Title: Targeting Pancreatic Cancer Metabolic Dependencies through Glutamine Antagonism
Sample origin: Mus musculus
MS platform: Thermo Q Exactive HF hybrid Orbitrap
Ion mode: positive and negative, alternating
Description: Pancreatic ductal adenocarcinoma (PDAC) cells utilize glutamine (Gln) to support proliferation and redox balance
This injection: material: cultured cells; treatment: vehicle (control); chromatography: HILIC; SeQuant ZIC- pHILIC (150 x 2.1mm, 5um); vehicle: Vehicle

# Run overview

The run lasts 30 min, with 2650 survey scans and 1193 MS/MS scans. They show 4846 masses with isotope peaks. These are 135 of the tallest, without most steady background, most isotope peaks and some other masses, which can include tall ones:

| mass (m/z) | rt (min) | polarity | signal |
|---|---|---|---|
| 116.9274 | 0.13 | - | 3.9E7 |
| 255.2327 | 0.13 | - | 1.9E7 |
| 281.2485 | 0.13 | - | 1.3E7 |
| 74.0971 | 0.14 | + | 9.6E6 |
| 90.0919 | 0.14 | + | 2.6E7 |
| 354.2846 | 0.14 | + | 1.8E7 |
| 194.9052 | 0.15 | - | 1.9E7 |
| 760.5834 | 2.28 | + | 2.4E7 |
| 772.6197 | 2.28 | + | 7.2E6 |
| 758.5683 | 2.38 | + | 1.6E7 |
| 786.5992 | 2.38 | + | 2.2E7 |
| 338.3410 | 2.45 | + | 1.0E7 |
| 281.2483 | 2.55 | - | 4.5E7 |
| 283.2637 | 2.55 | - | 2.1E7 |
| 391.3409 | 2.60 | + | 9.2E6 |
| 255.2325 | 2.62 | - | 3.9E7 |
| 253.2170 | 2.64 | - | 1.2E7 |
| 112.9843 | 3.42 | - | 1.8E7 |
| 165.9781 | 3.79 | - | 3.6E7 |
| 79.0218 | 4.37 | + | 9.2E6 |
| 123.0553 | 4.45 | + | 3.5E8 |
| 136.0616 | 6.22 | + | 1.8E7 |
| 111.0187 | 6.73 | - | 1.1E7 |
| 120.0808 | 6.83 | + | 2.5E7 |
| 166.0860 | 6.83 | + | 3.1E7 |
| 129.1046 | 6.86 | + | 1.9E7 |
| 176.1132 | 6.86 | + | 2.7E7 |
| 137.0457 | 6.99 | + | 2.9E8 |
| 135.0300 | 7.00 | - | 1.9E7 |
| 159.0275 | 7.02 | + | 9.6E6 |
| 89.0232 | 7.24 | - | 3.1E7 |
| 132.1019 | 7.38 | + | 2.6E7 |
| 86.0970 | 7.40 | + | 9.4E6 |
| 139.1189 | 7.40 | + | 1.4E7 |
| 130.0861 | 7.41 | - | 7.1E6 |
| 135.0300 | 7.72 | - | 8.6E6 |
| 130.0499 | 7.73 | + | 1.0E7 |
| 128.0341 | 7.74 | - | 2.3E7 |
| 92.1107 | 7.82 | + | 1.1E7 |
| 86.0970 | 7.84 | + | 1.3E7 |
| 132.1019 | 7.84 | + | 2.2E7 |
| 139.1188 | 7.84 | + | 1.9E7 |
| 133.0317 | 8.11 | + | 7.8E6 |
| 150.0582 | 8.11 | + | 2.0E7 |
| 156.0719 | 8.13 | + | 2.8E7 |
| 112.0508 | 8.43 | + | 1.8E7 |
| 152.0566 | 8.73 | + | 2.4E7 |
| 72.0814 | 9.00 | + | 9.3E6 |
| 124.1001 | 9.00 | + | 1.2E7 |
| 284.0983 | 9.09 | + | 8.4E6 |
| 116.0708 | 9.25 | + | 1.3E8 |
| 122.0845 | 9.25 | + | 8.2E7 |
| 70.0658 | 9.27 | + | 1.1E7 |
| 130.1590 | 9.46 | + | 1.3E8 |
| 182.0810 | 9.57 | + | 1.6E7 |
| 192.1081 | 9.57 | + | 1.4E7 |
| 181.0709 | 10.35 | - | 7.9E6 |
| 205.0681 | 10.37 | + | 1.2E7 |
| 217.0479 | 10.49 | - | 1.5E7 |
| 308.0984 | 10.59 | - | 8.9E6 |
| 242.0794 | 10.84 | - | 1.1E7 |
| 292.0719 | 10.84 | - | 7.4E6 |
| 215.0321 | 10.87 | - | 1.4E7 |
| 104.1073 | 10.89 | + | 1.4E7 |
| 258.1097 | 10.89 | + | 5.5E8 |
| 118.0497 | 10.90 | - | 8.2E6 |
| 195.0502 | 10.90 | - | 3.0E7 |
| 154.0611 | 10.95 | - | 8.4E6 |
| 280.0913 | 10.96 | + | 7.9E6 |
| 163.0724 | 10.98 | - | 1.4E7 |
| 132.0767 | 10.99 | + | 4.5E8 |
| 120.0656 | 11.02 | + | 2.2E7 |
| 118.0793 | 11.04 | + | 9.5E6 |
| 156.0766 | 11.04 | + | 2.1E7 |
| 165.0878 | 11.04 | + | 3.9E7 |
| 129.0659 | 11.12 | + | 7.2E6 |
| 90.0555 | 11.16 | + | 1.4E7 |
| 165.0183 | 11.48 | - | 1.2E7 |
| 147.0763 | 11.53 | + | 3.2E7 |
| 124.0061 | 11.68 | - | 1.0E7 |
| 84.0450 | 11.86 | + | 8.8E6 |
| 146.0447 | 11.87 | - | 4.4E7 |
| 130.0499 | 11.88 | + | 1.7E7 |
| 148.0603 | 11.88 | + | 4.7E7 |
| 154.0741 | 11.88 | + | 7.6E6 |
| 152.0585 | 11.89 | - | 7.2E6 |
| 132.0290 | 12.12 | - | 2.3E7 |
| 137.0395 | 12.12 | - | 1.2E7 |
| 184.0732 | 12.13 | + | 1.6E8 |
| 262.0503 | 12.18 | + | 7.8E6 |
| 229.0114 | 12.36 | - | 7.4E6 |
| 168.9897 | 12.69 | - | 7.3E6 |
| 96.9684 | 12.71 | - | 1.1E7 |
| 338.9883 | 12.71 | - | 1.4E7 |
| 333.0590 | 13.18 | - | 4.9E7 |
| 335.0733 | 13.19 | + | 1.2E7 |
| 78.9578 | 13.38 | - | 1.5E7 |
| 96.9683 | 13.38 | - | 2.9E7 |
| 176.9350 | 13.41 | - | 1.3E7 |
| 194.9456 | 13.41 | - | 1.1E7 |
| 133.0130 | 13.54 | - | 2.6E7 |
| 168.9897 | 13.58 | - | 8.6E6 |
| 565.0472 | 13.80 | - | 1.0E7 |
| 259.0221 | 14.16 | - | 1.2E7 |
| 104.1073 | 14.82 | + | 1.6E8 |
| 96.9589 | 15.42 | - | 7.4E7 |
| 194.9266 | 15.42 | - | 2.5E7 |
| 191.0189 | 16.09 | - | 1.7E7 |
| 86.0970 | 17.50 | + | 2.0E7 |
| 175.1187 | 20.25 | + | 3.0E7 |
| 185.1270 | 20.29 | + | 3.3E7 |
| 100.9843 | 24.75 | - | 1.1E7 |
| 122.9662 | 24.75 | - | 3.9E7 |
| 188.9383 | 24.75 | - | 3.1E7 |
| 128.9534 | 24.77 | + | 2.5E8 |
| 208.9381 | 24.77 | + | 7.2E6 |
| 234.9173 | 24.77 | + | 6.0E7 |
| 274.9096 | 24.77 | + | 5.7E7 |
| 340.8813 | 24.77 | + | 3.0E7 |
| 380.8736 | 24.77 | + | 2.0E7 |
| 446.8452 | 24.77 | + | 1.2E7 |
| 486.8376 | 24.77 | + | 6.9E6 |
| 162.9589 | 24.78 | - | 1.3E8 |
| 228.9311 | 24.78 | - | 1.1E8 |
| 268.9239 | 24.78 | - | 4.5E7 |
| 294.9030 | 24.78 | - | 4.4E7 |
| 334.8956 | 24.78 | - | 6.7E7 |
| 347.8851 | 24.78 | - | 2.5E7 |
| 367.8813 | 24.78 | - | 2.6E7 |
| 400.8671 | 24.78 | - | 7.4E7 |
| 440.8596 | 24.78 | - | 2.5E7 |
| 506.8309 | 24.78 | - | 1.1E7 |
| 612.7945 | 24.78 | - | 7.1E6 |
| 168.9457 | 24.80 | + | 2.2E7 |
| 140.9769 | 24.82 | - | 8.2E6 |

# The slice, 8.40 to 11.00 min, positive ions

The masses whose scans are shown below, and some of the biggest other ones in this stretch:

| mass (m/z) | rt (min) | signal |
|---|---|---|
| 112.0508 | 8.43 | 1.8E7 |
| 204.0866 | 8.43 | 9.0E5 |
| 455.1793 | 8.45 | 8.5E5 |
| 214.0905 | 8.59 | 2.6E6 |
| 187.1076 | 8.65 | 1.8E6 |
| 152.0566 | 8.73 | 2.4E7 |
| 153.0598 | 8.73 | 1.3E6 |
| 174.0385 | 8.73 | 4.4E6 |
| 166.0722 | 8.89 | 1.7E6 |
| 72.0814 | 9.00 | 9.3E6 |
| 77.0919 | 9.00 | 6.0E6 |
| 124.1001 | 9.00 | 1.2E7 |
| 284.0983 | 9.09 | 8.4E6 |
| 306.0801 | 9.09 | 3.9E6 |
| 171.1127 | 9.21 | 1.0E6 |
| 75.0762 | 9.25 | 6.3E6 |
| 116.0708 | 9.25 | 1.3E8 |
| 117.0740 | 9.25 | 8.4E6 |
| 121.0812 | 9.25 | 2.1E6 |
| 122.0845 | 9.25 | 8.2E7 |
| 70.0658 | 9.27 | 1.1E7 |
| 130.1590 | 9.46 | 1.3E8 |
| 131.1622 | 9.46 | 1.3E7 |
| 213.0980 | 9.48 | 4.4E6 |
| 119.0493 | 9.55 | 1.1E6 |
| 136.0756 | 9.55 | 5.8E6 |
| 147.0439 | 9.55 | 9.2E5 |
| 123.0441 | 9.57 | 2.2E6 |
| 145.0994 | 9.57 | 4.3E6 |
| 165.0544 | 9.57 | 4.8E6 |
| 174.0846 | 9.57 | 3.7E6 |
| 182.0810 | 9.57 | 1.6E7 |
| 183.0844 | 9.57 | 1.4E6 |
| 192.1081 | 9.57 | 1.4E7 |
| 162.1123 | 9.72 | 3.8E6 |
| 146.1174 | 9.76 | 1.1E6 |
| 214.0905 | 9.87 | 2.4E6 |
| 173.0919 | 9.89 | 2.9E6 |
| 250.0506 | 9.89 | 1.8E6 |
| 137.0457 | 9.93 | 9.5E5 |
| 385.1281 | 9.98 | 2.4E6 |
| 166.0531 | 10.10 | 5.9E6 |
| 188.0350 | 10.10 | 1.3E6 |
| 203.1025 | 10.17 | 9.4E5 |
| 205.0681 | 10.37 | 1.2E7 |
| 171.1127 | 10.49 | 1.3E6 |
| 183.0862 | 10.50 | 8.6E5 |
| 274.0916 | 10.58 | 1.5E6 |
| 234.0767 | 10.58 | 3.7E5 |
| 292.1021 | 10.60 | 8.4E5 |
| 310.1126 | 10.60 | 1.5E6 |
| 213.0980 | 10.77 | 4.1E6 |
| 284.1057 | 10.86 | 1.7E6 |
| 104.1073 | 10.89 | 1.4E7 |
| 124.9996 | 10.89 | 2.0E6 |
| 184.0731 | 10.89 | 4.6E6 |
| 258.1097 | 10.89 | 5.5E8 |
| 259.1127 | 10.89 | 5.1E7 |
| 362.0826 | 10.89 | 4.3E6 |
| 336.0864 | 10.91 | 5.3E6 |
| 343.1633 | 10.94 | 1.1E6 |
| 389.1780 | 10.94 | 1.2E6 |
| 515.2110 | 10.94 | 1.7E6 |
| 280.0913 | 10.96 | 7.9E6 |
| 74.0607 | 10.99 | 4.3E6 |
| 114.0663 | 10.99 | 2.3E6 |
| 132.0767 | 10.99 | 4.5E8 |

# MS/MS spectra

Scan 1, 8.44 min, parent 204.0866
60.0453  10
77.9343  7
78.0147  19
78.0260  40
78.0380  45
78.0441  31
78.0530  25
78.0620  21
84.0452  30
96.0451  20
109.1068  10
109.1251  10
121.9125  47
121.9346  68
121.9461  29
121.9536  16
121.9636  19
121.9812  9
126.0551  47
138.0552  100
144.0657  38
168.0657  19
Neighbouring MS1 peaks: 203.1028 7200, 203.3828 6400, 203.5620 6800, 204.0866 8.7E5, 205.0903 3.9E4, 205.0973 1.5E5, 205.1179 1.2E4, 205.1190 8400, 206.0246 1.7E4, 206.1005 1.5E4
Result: Neutral losses: 2 H2O to 168.0657, C2H4O2 to 144.0657. Assigned ions: 138.0552 C7H8NO2+, 126.0551 C6H8NO2+. The ion is C8H14NO5+. Some main peaks are unassigned, so the spectrum may be mixed.

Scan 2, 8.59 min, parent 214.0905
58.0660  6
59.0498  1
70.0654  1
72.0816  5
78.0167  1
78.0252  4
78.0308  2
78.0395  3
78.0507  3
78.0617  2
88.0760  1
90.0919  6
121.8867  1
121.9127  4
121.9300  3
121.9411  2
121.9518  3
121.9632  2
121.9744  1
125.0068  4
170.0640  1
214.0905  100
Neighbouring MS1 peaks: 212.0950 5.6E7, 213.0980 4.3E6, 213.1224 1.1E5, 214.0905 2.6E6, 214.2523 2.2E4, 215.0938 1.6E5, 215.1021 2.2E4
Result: No formula scored well. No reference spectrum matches.

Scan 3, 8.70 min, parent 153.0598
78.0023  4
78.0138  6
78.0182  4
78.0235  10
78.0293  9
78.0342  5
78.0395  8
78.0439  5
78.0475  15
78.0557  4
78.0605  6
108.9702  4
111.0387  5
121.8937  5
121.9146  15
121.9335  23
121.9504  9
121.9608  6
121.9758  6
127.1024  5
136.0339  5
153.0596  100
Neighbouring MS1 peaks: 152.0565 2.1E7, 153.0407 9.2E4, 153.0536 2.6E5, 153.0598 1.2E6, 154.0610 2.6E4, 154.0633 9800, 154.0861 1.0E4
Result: Neutral losses: NH3 to 136.0339, C2H5NO2 to 78.0293. No formula scored well. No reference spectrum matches.

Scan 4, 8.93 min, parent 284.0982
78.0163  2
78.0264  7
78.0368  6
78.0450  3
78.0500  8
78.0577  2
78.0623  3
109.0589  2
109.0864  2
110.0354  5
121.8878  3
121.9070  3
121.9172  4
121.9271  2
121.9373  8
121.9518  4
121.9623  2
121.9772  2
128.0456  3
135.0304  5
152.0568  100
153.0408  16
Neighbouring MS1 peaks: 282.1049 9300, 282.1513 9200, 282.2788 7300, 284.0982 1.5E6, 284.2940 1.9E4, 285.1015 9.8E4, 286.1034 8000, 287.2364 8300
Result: Neutral losses: C5H8O4 to 152.0568. C10H14N5O5+; most likely C10H13N5O5 as [M+H]+. No structure assigned. A better scan would help confirm this.
Chance of each structure for C10H13N5O5 [M+H]+: Guanosine, Nc1nc2c(ncn2C2OC(CO)C(O)C2O)c(=O)[nH]1, p=0.35 | Crotonoside, Nc1nc(O)nc2c1ncn2C1OC(CO)C(O)C1O, p=0.04 | other, p=0.61

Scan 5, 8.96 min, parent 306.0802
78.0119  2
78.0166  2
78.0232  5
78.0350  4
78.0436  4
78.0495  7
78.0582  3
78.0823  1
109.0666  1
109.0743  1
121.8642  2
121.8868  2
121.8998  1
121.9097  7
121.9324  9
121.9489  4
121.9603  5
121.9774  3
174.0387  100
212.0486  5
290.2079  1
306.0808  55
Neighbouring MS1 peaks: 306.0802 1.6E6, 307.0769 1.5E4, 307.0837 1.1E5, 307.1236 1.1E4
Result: Elutes with scan 4, and the two masses fit one molecule, C10H13N5O5, as [M+H]+ there and [M+Na]+ here. So this ion is probably C10H13N5NaO5+.

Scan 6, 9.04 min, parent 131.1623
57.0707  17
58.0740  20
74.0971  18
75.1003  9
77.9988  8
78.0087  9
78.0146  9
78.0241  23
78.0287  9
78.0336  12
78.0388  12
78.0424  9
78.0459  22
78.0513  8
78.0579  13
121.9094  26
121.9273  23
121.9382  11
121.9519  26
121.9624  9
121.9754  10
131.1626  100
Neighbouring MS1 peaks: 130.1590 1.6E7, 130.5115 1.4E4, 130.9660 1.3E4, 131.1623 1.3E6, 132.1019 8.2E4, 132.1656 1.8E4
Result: Tentative composition C8H20N+. The selected precursor is its M+1 isotope peak.

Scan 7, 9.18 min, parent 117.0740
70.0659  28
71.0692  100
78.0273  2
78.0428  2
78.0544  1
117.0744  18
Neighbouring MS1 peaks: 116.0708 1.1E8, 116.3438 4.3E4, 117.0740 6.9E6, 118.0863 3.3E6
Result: Neutral losses: CH2O2 to 71.0692. No formula scored well. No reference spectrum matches.

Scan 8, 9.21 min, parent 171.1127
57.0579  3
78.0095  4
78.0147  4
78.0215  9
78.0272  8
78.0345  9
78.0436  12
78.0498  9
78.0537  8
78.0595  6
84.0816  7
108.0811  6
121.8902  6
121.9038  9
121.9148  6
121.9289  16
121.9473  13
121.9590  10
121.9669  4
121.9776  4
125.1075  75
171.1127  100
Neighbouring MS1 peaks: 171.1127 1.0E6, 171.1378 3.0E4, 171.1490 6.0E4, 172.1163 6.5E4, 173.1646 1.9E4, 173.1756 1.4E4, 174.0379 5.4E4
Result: Neutral losses: CH2O2 to 125.1075. C8H15N2O2+; most likely C8H14N2O2 as [M+H]+. No structure assigned.

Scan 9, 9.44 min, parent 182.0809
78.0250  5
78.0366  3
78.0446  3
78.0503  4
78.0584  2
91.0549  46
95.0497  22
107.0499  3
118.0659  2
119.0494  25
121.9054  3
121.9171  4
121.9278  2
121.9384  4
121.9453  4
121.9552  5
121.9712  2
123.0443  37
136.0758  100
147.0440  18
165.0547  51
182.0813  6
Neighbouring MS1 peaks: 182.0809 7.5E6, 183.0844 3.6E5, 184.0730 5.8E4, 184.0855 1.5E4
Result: Putatively Tyrosine (C9H11NO3, [M+H]+): NC(Cc1ccc(O)cc1)C(=O)O

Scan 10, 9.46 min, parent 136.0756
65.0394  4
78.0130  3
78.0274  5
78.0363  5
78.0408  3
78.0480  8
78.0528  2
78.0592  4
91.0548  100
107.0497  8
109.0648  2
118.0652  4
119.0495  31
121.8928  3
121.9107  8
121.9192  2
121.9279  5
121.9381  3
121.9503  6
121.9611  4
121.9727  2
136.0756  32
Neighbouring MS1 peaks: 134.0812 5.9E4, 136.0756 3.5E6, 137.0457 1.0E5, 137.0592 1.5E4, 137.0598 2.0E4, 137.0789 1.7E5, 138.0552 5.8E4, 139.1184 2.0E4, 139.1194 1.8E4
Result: Comes out with scan 9, whose fragments include this mass, so it may be a piece formed before the scan. From this scan alone: The ion is C8H10NO+. Possibly formed in the source.

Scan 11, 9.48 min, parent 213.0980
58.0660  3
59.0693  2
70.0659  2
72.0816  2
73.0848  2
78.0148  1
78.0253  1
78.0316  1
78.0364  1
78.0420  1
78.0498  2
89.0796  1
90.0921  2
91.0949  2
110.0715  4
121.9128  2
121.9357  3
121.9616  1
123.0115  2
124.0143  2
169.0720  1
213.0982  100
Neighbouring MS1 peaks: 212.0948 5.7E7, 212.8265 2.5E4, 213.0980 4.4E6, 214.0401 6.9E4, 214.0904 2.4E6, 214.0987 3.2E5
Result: Tentative composition C8H13N4O3+. The call may need more than this one scan.

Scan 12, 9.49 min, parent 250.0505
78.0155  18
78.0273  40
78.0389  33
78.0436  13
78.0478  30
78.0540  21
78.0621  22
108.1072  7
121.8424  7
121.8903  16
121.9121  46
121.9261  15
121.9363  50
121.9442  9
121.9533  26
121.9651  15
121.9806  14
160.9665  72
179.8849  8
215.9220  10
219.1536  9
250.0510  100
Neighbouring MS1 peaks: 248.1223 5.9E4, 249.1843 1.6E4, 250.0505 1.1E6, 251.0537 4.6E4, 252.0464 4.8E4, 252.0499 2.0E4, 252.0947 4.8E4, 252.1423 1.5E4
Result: Likely inorganic or metal-containing ion. A better scan would help confirm this.

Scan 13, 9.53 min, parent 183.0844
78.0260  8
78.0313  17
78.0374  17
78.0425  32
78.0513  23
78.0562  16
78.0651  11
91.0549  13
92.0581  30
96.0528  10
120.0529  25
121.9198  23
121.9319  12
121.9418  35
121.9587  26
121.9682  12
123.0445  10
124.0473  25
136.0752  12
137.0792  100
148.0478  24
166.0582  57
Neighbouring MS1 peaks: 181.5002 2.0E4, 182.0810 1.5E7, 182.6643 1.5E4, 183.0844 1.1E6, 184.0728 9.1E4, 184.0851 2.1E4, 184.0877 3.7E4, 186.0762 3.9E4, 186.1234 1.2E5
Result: Neutral losses: NH3 to 166.0582, H2O + NH3 to 148.0478, CH2O2 to 137.0792. The ion is C9H12NO3+. The selected precursor is its M+1 isotope peak.

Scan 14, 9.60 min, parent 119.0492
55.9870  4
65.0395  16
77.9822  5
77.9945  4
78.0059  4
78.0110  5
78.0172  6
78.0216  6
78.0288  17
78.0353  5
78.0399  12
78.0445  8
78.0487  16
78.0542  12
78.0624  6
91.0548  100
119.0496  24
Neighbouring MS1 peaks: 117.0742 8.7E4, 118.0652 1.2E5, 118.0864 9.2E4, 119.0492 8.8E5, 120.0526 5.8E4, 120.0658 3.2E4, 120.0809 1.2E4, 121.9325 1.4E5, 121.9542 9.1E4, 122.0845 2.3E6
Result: Appears at about the same time as scan 9, which has this ion among its fragments, so it may be a piece formed before the scan. Without that clue: The ion is C8H7O+. Another ion of the same compound would help confirm this.

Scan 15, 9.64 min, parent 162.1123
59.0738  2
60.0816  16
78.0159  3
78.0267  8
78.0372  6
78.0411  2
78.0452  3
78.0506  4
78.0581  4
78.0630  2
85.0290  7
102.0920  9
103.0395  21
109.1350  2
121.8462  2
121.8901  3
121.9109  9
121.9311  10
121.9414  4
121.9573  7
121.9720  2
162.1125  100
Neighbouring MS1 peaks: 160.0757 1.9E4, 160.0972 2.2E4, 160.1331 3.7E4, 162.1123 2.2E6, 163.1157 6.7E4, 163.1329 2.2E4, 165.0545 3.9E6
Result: Neutral losses: C3H9N to 103.0395, C2H4O2 to 102.0920. Assigned ions: 103.0395 C4H7O3+, 102.0920 C5H12NO+, 60.0816 C3H10N+. The ion is C7H16NO3+.

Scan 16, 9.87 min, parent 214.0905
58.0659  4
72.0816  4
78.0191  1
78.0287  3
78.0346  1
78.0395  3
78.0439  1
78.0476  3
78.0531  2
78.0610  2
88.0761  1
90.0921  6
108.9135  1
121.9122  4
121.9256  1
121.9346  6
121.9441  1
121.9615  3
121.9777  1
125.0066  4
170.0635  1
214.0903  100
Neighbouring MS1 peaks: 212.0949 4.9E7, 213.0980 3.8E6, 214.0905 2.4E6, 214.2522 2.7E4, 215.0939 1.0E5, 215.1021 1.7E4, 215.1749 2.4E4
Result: No formula scored well. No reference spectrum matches.

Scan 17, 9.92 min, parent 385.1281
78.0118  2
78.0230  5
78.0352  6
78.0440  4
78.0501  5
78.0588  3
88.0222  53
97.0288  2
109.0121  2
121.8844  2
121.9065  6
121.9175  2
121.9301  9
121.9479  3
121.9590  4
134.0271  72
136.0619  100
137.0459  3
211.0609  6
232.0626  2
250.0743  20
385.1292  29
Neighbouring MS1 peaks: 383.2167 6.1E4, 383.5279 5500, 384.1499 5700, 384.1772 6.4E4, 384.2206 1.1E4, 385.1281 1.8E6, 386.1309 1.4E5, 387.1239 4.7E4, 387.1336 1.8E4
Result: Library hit: S-adenosylhomocysteine; C14H20N6O5S; [M+H]+; O1C(CSCCC(N)C(=O)O)C(O)C(O)C1n1cnc2c(N)ncnc21.

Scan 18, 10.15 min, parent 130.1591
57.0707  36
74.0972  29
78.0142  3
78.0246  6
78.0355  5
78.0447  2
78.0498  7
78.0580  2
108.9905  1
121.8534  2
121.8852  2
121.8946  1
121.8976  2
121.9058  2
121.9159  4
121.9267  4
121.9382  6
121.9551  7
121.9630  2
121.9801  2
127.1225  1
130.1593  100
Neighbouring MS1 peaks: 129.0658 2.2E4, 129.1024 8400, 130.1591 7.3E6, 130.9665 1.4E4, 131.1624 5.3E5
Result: Fragments: 74.0972 C4H12N+, 57.0707 C4H9+. The ion is C8H20N+. Likely class: Organonitrogen compounds.

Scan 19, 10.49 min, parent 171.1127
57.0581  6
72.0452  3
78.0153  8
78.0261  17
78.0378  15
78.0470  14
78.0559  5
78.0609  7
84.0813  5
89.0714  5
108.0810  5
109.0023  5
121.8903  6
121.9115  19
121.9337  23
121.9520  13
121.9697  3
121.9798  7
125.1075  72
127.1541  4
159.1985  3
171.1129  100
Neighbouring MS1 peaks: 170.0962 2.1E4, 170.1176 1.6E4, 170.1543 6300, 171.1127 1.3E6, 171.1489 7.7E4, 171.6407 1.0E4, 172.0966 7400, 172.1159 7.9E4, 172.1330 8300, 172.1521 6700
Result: Neutral losses: CH2O2 to 125.1075. C8H15N2O2+; most likely C8H14N2O2 as [M+H]+. No structure assigned.

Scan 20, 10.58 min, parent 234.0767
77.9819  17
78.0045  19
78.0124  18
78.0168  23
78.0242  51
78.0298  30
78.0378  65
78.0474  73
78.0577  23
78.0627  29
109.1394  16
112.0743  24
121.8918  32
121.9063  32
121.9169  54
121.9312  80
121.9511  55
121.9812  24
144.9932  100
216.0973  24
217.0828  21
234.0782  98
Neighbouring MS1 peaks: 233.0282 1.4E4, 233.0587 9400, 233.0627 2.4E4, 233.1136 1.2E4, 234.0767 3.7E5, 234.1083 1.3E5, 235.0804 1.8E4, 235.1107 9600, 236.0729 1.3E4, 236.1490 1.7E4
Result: The ion is C7H17NNaO4S+. Another ion of the same compound would help confirm this. Some main peaks are unassigned, so the spectrum may be mixed.

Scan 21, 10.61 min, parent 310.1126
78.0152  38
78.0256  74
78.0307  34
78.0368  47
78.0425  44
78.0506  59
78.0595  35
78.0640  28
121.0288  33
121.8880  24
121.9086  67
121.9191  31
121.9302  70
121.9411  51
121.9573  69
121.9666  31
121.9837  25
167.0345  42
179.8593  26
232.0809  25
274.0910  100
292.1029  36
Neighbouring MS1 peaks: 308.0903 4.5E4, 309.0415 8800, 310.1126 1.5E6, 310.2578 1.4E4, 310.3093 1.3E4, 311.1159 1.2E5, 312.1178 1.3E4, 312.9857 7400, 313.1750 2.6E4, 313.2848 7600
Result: Peaks explained: 292.1029 C11H18NO8+, 167.0345 C8H7O4+, 121.0288 C7H5O2+. Tentative composition C11H20NO9+. Some main peaks are unassigned, so the spectrum may be mixed.

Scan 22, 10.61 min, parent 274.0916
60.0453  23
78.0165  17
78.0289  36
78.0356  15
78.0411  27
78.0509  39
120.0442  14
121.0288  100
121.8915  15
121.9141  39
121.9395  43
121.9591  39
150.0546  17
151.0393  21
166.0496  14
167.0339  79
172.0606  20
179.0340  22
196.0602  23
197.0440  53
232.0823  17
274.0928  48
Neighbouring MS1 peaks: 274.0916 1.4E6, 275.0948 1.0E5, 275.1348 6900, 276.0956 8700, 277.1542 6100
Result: Comes out with scan 21, and the two masses fit one molecule, C11H19NO9, as [M+H]+ there and [M+H-2H2O]+ here. The ion is then C11H16NO7+.

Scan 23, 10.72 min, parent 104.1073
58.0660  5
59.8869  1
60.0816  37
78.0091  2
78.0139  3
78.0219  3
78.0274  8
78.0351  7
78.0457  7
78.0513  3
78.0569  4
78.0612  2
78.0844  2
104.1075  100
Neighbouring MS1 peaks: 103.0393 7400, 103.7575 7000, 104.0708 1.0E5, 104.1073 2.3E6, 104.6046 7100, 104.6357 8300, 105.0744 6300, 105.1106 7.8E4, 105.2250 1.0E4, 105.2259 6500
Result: Neutral losses: C2H6O to 58.0660. No formula scored well. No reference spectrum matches.

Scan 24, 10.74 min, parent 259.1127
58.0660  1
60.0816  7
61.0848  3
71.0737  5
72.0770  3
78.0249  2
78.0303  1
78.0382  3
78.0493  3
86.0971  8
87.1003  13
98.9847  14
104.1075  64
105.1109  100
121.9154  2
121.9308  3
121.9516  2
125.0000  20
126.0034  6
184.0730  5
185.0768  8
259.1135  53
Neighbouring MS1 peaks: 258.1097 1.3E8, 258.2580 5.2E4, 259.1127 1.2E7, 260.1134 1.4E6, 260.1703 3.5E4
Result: The ion is C8H21NO6P+. The selected precursor is its M+1 isotope peak.

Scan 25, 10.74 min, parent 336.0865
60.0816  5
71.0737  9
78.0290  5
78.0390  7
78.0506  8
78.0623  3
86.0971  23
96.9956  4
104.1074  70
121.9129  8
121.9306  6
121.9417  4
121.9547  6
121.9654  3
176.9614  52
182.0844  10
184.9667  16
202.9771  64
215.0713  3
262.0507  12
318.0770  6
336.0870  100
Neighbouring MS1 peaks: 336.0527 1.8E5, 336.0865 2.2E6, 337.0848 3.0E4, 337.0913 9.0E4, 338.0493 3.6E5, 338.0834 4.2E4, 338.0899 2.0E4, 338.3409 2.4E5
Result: No formula scored well. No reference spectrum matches.

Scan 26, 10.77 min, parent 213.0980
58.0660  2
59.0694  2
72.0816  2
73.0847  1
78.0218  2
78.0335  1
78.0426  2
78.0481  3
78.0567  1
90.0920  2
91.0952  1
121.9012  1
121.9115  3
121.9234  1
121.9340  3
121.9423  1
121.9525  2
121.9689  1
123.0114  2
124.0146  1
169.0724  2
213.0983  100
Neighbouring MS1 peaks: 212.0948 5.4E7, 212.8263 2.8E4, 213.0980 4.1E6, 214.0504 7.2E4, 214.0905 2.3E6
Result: The ion is C7H18NO4S+. The selected precursor is its M+1 isotope peak.

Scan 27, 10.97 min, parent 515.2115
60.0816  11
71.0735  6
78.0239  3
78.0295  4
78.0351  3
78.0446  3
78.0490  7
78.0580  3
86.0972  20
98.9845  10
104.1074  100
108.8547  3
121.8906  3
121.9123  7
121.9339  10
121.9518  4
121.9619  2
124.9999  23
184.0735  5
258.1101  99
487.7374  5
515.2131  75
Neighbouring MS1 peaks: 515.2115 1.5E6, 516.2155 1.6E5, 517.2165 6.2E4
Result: The ion is C16H41N2O12P2+.

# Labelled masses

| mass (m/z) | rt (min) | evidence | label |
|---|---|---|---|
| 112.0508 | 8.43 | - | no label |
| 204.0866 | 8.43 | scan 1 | probably C8H14NO5+ (the spectrum may be mixed) |
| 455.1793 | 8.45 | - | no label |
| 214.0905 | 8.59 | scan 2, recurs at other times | no label (perhaps background, or a peak's tail) |
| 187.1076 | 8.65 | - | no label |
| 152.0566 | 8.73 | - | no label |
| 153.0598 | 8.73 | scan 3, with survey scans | probably an isotope peak of 152.0566 |
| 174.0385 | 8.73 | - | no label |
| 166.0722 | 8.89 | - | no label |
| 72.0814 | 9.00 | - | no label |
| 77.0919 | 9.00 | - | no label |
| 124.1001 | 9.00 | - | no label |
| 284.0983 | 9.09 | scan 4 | probably C10H13N5O5 [M+H]+ |
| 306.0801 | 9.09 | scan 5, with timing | probably [M+Na]+ of the molecule that gives 284.0983 (C10H13N5O5) |
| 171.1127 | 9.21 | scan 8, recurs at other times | probably C8H14N2O2 [M+H]+ (perhaps background, or a peak's tail) |
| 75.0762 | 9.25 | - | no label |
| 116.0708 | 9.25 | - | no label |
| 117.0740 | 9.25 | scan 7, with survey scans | probably an isotope peak of 116.0708 |
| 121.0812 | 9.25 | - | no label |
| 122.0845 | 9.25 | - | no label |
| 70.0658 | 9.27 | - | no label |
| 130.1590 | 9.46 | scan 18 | C8H20N+ |
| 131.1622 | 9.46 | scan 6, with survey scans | probably an isotope peak of 130.1590 |
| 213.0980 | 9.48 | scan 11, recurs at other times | tentatively C8H13N4O3+ (perhaps background, or a peak's tail) |
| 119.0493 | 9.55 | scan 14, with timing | C8H7O+, probably an in-source fragment of the molecule that gives 182.0810 (putatively Tyrosine) |
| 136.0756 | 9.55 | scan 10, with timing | C8H10NO+, probably an in-source fragment of the molecule that gives 182.0810 (putatively Tyrosine) |
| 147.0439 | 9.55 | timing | probably an in-source fragment of the molecule that gives 182.0810 (putatively Tyrosine) |
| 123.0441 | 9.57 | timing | probably an in-source fragment of the molecule that gives 182.0810 (putatively Tyrosine) |
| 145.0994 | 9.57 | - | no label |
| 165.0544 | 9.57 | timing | probably [M+H-NH3]+ of the molecule that gives 182.0810 (putatively Tyrosine) |
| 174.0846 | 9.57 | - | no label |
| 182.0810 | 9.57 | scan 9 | putatively Tyrosine, C9H11NO3 [M+H]+ |
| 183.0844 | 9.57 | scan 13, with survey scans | probably an isotope peak of 182.0810 |
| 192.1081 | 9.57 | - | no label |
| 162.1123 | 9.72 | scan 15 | probably C7H16NO3+ |
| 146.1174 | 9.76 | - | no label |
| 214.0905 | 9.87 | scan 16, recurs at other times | no label (perhaps background, or a peak's tail) |
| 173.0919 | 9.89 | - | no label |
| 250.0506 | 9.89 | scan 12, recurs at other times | probably an inorganic or metal-containing ion (perhaps background, or a peak's tail) |
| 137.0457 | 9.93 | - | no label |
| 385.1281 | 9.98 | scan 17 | putatively S-adenosylhomocysteine, C14H20N6O5S [M+H]+ |
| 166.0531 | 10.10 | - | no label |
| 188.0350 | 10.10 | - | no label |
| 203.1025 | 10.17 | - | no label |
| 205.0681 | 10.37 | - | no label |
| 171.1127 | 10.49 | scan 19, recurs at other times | probably C8H14N2O2 [M+H]+ (perhaps background, or a peak's tail) |
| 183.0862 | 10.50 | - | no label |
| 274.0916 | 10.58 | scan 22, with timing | probably [M+H-2H2O]+ of the molecule that gives 310.1126 (tentatively C11H19NO9) |
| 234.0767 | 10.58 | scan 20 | probably C7H17NNaO4S+ (the spectrum may be mixed) |
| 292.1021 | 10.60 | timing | probably [M+H-H2O]+ of the molecule that gives 310.1126 (tentatively C11H19NO9) |
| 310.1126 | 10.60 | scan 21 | tentatively C11H20NO9+ (the spectrum may be mixed), which with 292.1021 and 274.0916 fits [M+H]+ of C11H19NO9 |
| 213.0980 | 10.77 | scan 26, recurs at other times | perhaps an isotope peak of C7H18NO4S+ (perhaps background, or a peak's tail) |
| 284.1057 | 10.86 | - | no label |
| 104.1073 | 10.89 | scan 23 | no label |
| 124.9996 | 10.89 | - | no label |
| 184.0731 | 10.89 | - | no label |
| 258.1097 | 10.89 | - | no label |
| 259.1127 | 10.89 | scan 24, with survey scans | probably an isotope peak of 258.1097 |
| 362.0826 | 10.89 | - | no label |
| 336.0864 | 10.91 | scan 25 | no label |
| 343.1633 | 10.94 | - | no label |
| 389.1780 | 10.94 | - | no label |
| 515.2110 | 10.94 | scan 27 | C16H41N2O12P2+ |
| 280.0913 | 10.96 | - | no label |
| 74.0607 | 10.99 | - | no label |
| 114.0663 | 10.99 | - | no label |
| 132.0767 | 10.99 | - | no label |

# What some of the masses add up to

- At 9.09 min, 2 masses probably come from one molecule, C10H13N5O5: 284.0983 [M+H]+ and 306.0801 [M+Na]+.
- At 9.57 min, 6 masses probably come from one molecule, putatively Tyrosine (C9H11NO3): 182.0810 [M+H]+, 165.0544 [M+H-NH3]+, 119.0493 fragment, 123.0441 fragment, 136.0756 fragment and 147.0439 fragment.
- At 10.60 min, 3 masses probably come from one molecule, C11H19NO9: 310.1126 [M+H]+, 292.1021 [M+H-H2O]+ and 274.0916 [M+H-2H2O]+.